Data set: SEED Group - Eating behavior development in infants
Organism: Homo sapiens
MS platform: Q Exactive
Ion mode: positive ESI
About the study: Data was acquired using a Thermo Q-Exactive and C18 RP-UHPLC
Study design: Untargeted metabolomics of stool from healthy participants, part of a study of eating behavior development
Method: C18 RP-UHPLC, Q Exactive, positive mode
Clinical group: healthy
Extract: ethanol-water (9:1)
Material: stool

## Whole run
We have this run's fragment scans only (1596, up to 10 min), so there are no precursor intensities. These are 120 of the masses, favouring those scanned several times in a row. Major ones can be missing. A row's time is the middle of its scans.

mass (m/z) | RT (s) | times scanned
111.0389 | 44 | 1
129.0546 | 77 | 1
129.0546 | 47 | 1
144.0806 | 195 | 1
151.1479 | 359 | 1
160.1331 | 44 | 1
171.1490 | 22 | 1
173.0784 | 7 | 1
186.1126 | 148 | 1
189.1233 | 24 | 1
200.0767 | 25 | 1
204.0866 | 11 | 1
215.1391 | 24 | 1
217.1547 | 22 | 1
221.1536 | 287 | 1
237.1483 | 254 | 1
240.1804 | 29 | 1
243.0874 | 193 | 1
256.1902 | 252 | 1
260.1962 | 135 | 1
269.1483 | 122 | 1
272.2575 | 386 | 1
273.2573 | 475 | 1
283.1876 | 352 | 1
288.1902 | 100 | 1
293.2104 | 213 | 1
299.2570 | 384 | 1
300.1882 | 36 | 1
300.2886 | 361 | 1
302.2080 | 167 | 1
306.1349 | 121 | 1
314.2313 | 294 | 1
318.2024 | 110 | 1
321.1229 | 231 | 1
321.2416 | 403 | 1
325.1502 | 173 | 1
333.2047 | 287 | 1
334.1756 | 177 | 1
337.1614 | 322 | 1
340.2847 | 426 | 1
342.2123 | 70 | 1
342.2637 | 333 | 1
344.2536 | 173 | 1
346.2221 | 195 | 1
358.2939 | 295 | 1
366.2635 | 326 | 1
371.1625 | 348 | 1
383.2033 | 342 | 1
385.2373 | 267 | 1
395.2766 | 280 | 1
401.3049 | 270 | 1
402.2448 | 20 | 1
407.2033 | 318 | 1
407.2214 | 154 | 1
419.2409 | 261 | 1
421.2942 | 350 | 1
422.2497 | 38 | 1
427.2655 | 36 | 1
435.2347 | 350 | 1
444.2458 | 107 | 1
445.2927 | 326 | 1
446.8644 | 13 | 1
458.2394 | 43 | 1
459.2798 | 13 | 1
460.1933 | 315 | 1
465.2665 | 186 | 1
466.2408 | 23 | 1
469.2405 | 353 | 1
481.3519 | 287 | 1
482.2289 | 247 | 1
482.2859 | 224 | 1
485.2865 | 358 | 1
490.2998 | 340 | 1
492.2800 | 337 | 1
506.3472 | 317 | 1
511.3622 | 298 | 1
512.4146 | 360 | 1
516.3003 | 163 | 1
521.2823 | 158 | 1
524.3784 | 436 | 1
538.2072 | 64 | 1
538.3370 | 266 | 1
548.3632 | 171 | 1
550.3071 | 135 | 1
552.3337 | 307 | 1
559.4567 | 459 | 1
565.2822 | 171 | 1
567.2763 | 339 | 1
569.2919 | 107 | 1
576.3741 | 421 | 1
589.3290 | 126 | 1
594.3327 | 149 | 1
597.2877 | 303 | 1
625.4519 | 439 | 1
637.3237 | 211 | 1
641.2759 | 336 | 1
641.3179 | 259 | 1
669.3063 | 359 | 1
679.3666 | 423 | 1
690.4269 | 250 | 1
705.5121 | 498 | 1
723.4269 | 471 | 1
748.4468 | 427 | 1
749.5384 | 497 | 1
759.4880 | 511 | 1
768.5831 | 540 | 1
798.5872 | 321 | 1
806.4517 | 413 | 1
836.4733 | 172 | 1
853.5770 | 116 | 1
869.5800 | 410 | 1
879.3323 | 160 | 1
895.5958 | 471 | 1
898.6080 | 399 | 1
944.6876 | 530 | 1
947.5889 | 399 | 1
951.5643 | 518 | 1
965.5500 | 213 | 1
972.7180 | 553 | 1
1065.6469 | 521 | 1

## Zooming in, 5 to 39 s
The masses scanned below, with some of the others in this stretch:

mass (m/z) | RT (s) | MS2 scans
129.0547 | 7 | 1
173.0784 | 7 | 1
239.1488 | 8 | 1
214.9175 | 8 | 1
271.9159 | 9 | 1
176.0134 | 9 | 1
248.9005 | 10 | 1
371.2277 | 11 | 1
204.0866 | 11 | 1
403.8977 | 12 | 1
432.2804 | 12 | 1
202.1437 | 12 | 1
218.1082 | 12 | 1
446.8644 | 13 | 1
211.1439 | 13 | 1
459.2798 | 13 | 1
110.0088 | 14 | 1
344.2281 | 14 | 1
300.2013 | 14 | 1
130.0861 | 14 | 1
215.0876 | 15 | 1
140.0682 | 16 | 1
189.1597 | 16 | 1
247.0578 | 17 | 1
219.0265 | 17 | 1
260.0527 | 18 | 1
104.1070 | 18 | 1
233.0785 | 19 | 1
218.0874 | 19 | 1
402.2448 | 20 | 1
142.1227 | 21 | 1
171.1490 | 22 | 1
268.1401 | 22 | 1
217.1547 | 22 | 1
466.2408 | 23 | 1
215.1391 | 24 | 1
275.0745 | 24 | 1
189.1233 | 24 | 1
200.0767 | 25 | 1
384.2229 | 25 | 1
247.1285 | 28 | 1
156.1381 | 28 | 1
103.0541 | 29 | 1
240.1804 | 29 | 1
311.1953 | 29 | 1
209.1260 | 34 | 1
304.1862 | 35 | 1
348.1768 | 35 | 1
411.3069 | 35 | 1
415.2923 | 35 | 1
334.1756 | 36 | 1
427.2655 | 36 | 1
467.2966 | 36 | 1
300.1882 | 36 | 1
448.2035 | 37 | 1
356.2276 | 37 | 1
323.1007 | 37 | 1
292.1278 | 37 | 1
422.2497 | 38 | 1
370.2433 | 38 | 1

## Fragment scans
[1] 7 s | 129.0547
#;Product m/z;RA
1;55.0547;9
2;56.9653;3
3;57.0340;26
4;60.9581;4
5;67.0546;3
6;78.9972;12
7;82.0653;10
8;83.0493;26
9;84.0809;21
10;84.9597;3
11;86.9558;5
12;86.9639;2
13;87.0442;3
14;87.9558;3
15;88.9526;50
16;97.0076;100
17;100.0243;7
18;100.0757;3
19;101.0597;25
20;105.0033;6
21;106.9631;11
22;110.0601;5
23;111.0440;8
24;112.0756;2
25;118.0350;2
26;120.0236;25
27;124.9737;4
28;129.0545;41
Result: Neutral losses: CO to 101.0597, CH2O2 to 83.0493. Fragments with one fitting formula: 111.0440 C6H7O2+, 101.0597 C5H9O2+, 83.0493 C5H7O+, 57.0340 C3H5O+, 55.0547 C4H7+. No formula scored well. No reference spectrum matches.

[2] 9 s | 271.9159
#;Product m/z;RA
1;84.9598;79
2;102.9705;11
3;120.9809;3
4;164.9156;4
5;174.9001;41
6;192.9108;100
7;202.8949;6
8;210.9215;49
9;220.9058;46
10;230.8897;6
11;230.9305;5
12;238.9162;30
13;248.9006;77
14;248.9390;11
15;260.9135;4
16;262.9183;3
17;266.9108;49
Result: Likely inorganic or metal-containing ion.

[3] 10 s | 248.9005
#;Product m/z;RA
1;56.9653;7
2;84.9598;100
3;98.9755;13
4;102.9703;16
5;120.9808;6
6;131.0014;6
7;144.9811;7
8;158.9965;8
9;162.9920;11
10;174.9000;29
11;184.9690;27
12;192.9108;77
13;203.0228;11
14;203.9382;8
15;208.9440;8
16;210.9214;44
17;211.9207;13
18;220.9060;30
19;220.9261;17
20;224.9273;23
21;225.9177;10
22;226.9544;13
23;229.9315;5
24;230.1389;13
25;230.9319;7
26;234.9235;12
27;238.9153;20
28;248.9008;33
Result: Likely inorganic or metal-containing ion.

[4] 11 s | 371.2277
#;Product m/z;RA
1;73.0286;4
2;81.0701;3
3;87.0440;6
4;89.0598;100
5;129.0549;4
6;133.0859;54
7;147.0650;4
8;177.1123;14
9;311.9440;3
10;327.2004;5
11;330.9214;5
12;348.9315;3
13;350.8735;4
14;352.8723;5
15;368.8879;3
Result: Likely Octaethylene glycol, OCCOCCOCCOCCOCCOCCOCCOCCO (C16H34O9, [M+H]+). Likely class: Organooxygen compounds.
Chance of each structure for C16H34O9 [M+H]+:
- Octaethylene glycol, OCCOCCOCCOCCOCCOCCOCCOCCO: 89%
- none of these: 11%
Peak assignments:
- 327.2004 = C14H31O8+ (C2H4O lost)
- 177.1123 = C8H17O4+ (piece *CCOCCOCCOCCO)
- 129.0549 = C6H9O3+
- 89.0598 = C4H9O2+ (piece *CCOCCO)
- 87.0440 = C4H7O2+
- 73.0286 = C3H5O2+

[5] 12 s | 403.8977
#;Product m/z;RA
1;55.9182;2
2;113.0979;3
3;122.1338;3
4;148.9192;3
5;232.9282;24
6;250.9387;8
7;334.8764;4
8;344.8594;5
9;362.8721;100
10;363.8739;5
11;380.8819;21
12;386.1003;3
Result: Likely inorganic or metal-containing ion.

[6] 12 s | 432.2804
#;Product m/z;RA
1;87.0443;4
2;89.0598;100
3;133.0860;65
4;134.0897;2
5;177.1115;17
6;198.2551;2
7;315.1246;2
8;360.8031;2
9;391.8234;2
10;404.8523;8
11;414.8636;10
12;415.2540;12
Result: Likely Nonaethylene glycol, OCCOCCOCCOCCOCCOCCOCCOCCOCCO (C18H38O10, [M+NH4]+).
Chance of each structure for C18H38O10 [M+NH4]+:
- Nonaethylene glycol, OCCOCCOCCOCCOCCOCCOCCOCCOCCO: 86%
- none of these: 14%
Peak assignments:
- 415.2540 = C18H39O10+ (NH3 lost)
- 177.1115 = C8H17O4+ (piece *CCOCCOCCOCCO)
- 89.0598 = C4H9O2+ (piece *CCOCCO)

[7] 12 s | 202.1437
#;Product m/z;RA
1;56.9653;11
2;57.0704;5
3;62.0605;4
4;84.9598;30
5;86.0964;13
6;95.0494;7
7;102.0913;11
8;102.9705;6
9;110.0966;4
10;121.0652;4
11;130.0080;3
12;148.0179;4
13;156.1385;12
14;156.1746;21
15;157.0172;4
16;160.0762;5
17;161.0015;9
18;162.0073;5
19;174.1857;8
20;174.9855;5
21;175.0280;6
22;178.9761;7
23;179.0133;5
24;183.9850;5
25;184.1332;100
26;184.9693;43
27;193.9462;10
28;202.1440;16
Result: Ion formula probably C10H20NO3+.
Peak assignments:
- 202.1440 = C10H20NO3+ precursor
- 184.1332 = C10H18NO2+ (H2O lost)
- 156.1385 = C9H18NO+ (CH2O2 lost)
- 121.0652 = C8H9O+
- 102.0913 = C5H12NO+
- 95.0494 = C6H7O+
- 86.0964 = C5H12N+
- 57.0704 = C4H9+

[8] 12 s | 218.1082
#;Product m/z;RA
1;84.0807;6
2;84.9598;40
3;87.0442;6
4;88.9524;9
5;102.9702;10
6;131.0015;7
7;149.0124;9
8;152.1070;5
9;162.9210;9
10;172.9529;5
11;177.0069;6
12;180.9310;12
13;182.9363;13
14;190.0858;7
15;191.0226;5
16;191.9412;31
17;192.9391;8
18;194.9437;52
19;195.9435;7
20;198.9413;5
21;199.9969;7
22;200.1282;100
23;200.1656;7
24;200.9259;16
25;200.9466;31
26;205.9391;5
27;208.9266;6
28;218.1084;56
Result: No formula scored well. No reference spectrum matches.

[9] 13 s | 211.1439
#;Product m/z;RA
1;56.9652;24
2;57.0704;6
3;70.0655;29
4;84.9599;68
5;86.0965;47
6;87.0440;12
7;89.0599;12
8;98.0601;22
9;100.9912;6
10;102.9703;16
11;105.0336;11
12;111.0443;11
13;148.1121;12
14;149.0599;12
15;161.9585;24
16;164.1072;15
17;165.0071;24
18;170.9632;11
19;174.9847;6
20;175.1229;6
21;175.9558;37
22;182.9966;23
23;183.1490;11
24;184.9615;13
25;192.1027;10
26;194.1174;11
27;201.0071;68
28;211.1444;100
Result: The ion is C11H19N2O2+.

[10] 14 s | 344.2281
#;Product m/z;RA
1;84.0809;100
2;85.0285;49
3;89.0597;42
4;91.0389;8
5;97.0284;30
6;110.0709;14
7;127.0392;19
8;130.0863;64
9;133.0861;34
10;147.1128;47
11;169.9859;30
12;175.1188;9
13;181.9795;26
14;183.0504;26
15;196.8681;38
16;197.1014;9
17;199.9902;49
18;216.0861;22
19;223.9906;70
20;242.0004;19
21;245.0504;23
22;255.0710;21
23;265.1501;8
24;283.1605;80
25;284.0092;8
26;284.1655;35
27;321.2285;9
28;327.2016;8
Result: The ion is C14H34NO8+. This scan alone may not settle the call.

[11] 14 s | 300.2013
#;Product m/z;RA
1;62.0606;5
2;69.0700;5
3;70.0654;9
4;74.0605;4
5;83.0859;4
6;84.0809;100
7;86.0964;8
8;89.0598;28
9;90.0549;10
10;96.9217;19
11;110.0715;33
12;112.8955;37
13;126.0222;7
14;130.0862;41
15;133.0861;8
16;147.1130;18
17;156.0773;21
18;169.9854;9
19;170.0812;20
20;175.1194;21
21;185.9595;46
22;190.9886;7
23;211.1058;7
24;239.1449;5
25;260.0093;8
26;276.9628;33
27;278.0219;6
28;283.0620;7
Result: The ion is C12H30NO7+. This scan alone may not settle the call.

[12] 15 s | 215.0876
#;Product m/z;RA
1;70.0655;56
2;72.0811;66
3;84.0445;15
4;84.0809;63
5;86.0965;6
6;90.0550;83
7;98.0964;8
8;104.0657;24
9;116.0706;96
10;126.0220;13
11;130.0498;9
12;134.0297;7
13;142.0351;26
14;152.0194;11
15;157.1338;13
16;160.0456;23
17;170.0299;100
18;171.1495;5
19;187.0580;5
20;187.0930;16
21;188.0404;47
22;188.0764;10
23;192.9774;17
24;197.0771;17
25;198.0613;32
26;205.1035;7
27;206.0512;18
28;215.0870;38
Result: Neutral losses: NH3 to 198.0613, H2O to 197.0771, CO to 187.0930, C2H7N to 170.0299. No formula scored well. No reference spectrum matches.

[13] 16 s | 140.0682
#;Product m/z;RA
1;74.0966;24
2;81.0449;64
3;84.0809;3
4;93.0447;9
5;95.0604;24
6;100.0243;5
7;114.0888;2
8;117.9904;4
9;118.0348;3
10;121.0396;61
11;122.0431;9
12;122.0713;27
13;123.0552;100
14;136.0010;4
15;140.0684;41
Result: Fragments with one fitting formula: 95.0604 C5H7N2+, 93.0447 C5H5N2+, 81.0449 C4H5N2+. No formula scored well. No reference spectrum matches.

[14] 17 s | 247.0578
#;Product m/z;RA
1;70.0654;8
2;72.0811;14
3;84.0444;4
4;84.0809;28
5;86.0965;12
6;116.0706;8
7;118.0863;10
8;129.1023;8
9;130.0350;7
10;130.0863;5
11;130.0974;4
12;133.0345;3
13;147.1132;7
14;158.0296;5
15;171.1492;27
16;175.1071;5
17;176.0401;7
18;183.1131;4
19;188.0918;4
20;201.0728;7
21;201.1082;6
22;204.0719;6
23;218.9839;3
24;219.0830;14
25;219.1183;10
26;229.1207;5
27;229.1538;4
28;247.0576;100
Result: Fragments with one fitting formula: 130.0974 C5H12N3O+, 130.0863 C6H12NO2+, 118.0863 C5H12NO2+, 116.0706 C5H10NO2+, 86.0965 C5H12N+, 84.0809 C5H10N+, 84.0444 C4H6NO+, 72.0811 C4H10N+, 70.0654 C4H8N+. No formula scored well. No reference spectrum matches.

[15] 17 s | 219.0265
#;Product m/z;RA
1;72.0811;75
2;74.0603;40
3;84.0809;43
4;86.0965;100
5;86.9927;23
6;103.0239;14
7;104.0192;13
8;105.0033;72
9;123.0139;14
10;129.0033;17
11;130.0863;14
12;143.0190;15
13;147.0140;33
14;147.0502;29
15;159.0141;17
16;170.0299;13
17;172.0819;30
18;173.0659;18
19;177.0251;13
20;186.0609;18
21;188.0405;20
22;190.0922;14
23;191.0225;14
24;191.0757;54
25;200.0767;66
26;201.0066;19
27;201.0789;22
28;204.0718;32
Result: Fragments with one fitting formula: 74.0603 C3H8NO+. No formula scored well. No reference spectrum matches.

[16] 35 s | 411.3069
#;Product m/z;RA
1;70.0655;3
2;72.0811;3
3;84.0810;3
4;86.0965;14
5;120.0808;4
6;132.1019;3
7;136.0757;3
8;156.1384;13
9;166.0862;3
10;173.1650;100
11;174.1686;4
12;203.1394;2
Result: Fragments with one fitting formula: 173.1650 C9H21N2O+, 156.1384 C9H18NO+, 86.0965 C5H12N+. Tentative formulas, best first: C20H39N6O3+ 0.15. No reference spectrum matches.

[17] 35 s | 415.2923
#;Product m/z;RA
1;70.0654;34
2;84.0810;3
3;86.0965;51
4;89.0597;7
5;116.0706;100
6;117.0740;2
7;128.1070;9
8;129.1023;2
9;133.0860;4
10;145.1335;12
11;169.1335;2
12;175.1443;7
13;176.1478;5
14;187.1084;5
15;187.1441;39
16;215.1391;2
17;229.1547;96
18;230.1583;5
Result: Fragments with one fitting formula: 145.1335 C7H17N2O+, 128.1070 C7H14NO+, 116.0706 C5H10NO2+, 89.0597 C4H9O2+, 86.0965 C5H12N+, 70.0654 C4H8N+. No formula scored well. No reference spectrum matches.

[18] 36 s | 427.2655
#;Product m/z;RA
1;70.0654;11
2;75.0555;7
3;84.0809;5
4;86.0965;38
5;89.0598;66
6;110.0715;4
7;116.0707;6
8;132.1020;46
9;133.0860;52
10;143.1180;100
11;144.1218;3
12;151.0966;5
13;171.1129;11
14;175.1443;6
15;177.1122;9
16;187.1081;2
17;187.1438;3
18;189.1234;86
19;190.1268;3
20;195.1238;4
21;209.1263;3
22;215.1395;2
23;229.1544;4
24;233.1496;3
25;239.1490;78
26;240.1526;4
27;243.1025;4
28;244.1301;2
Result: Fragments with one fitting formula: 171.1129 C8H15N2O2+, 143.1180 C7H15N2O+, 132.1020 C6H14NO2+, 116.0707 C5H10NO2+, 89.0598 C4H9O2+, 86.0965 C5H12N+, 75.0555 C2H7N2O+, 70.0654 C4H8N+. Tentative formulas, best first: C19H35N6O5+ 0.12. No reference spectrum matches.

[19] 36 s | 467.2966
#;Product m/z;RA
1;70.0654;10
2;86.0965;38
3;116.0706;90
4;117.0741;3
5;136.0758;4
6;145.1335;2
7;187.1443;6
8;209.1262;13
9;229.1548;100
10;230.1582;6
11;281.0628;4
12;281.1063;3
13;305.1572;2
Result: Fragments with one fitting formula: 116.0706 C5H10NO2+, 86.0965 C5H12N+, 70.0654 C4H8N+. No formula scored well. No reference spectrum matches.

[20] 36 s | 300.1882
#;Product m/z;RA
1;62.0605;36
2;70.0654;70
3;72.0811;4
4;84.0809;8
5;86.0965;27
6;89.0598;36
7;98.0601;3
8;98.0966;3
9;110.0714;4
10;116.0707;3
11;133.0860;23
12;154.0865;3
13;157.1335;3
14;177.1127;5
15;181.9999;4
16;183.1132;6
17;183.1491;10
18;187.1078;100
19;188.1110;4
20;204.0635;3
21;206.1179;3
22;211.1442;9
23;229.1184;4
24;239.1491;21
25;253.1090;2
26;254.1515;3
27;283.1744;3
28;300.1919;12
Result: Fragments with one fitting formula: 89.0598 C4H9O2+, 86.0965 C5H12N+, 84.0809 C5H10N+, 70.0654 C4H8N+, 62.0605 C2H8NO+. No formula scored well. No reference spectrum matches.

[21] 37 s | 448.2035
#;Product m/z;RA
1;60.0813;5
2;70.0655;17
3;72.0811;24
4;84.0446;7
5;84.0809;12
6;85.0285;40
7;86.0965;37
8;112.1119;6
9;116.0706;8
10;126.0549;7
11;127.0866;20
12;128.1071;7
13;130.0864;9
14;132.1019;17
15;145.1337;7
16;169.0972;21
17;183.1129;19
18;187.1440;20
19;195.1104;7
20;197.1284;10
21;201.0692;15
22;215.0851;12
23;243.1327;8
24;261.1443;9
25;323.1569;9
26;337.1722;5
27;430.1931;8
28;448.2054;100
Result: Neutral losses: H2O to 430.1931. Fragments with one fitting formula: 169.0972 C8H13N2O2+, 145.1337 C7H17N2O+, 132.1019 C6H14NO2+, 130.0864 C6H12NO2+, 128.1071 C7H14NO+, 127.0866 C6H11N2O+, 126.0549 C6H8NO2+, 116.0706 C5H10NO2+, 112.1119 C7H14N+, 86.0965 C5H12N+, 85.0285 C4H5O2+, 84.0809 C5H10N+, 84.0446 C4H6NO+, 72.0811 C4H10N+, 70.0655 C4H8N+, 60.0813 C3H10N+. Tentative formulas, best first: C17H30N5O9+ 0.42. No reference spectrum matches.

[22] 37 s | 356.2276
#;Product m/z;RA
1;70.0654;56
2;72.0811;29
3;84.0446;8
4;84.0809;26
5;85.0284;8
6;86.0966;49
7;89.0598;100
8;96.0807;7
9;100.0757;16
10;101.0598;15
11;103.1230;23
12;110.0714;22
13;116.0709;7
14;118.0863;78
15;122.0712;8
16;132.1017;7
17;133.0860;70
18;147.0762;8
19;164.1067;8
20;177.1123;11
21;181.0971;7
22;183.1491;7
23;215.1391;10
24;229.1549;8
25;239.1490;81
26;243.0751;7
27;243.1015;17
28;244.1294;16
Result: Ion formula probably C15H34NO8+. This spectrum alone may not be enough to confirm it.
Peak assignments:
- 239.1490 = C10H23O6+
- 177.1123 = C8H17O4+
- 164.1067 = C10H14NO+
- 101.0598 = C5H9O2+
- 89.0598 = C4H9O2+
- 85.0284 = C4H5O2+

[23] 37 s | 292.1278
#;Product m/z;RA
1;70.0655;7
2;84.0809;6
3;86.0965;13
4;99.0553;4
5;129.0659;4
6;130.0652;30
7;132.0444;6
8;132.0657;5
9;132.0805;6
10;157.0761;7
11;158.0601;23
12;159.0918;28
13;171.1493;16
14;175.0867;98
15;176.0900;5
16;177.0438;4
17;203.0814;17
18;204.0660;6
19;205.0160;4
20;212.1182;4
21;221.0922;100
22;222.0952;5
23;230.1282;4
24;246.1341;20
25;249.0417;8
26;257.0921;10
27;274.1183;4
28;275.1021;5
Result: Reads as calcium adduct ion (CaC8H25N2O5Na+).

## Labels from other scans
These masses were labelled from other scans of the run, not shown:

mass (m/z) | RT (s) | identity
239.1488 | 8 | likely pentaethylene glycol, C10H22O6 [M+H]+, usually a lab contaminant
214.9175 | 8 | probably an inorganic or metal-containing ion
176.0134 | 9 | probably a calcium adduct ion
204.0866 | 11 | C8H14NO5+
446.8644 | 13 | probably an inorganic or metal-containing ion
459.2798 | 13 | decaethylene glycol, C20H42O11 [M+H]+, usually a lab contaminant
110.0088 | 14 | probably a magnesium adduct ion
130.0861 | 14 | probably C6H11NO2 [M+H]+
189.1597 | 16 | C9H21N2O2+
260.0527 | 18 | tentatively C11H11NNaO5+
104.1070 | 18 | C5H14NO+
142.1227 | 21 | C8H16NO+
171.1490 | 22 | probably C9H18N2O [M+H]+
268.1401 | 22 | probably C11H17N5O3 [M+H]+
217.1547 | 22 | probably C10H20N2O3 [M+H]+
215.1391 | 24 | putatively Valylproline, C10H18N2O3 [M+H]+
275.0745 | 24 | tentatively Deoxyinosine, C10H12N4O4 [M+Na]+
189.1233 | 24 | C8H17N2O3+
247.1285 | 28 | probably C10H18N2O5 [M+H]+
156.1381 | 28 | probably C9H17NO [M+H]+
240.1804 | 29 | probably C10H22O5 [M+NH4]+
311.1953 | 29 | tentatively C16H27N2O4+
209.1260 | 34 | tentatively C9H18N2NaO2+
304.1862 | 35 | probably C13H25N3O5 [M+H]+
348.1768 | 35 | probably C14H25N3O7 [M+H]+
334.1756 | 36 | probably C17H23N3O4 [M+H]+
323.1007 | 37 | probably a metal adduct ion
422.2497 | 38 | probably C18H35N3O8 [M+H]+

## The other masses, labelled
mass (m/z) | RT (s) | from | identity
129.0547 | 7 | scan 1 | unassigned
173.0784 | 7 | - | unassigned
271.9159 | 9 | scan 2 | probably an inorganic or metal-containing ion
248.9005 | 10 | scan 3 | probably an inorganic or metal-containing ion
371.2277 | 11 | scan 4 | likely Octaethylene glycol, C16H34O9 [M+H]+, usually a lab contaminant
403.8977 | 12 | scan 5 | probably an inorganic or metal-containing ion
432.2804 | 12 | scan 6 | likely Nonaethylene glycol, C18H38O10 [M+NH4]+, usually a lab contaminant
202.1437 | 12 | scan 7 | tentatively C10H20NO3+
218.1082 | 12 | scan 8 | unassigned
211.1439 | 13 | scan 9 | probably C11H19N2O2+
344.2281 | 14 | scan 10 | probably C14H34NO8+
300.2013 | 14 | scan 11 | probably C12H30NO7+
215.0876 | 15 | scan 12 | unassigned
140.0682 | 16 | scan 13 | unassigned
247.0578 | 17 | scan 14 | unassigned
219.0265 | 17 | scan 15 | unassigned
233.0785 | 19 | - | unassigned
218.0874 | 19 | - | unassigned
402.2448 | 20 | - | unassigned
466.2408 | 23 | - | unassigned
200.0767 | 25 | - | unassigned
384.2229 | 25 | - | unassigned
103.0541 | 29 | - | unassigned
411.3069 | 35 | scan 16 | unassigned
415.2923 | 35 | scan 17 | unassigned
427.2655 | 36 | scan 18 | unassigned
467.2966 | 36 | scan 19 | unassigned
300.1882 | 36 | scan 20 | unassigned
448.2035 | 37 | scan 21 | unassigned
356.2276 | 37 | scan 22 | tentatively C15H34NO8+
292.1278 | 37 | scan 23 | probably a calcium adduct ion
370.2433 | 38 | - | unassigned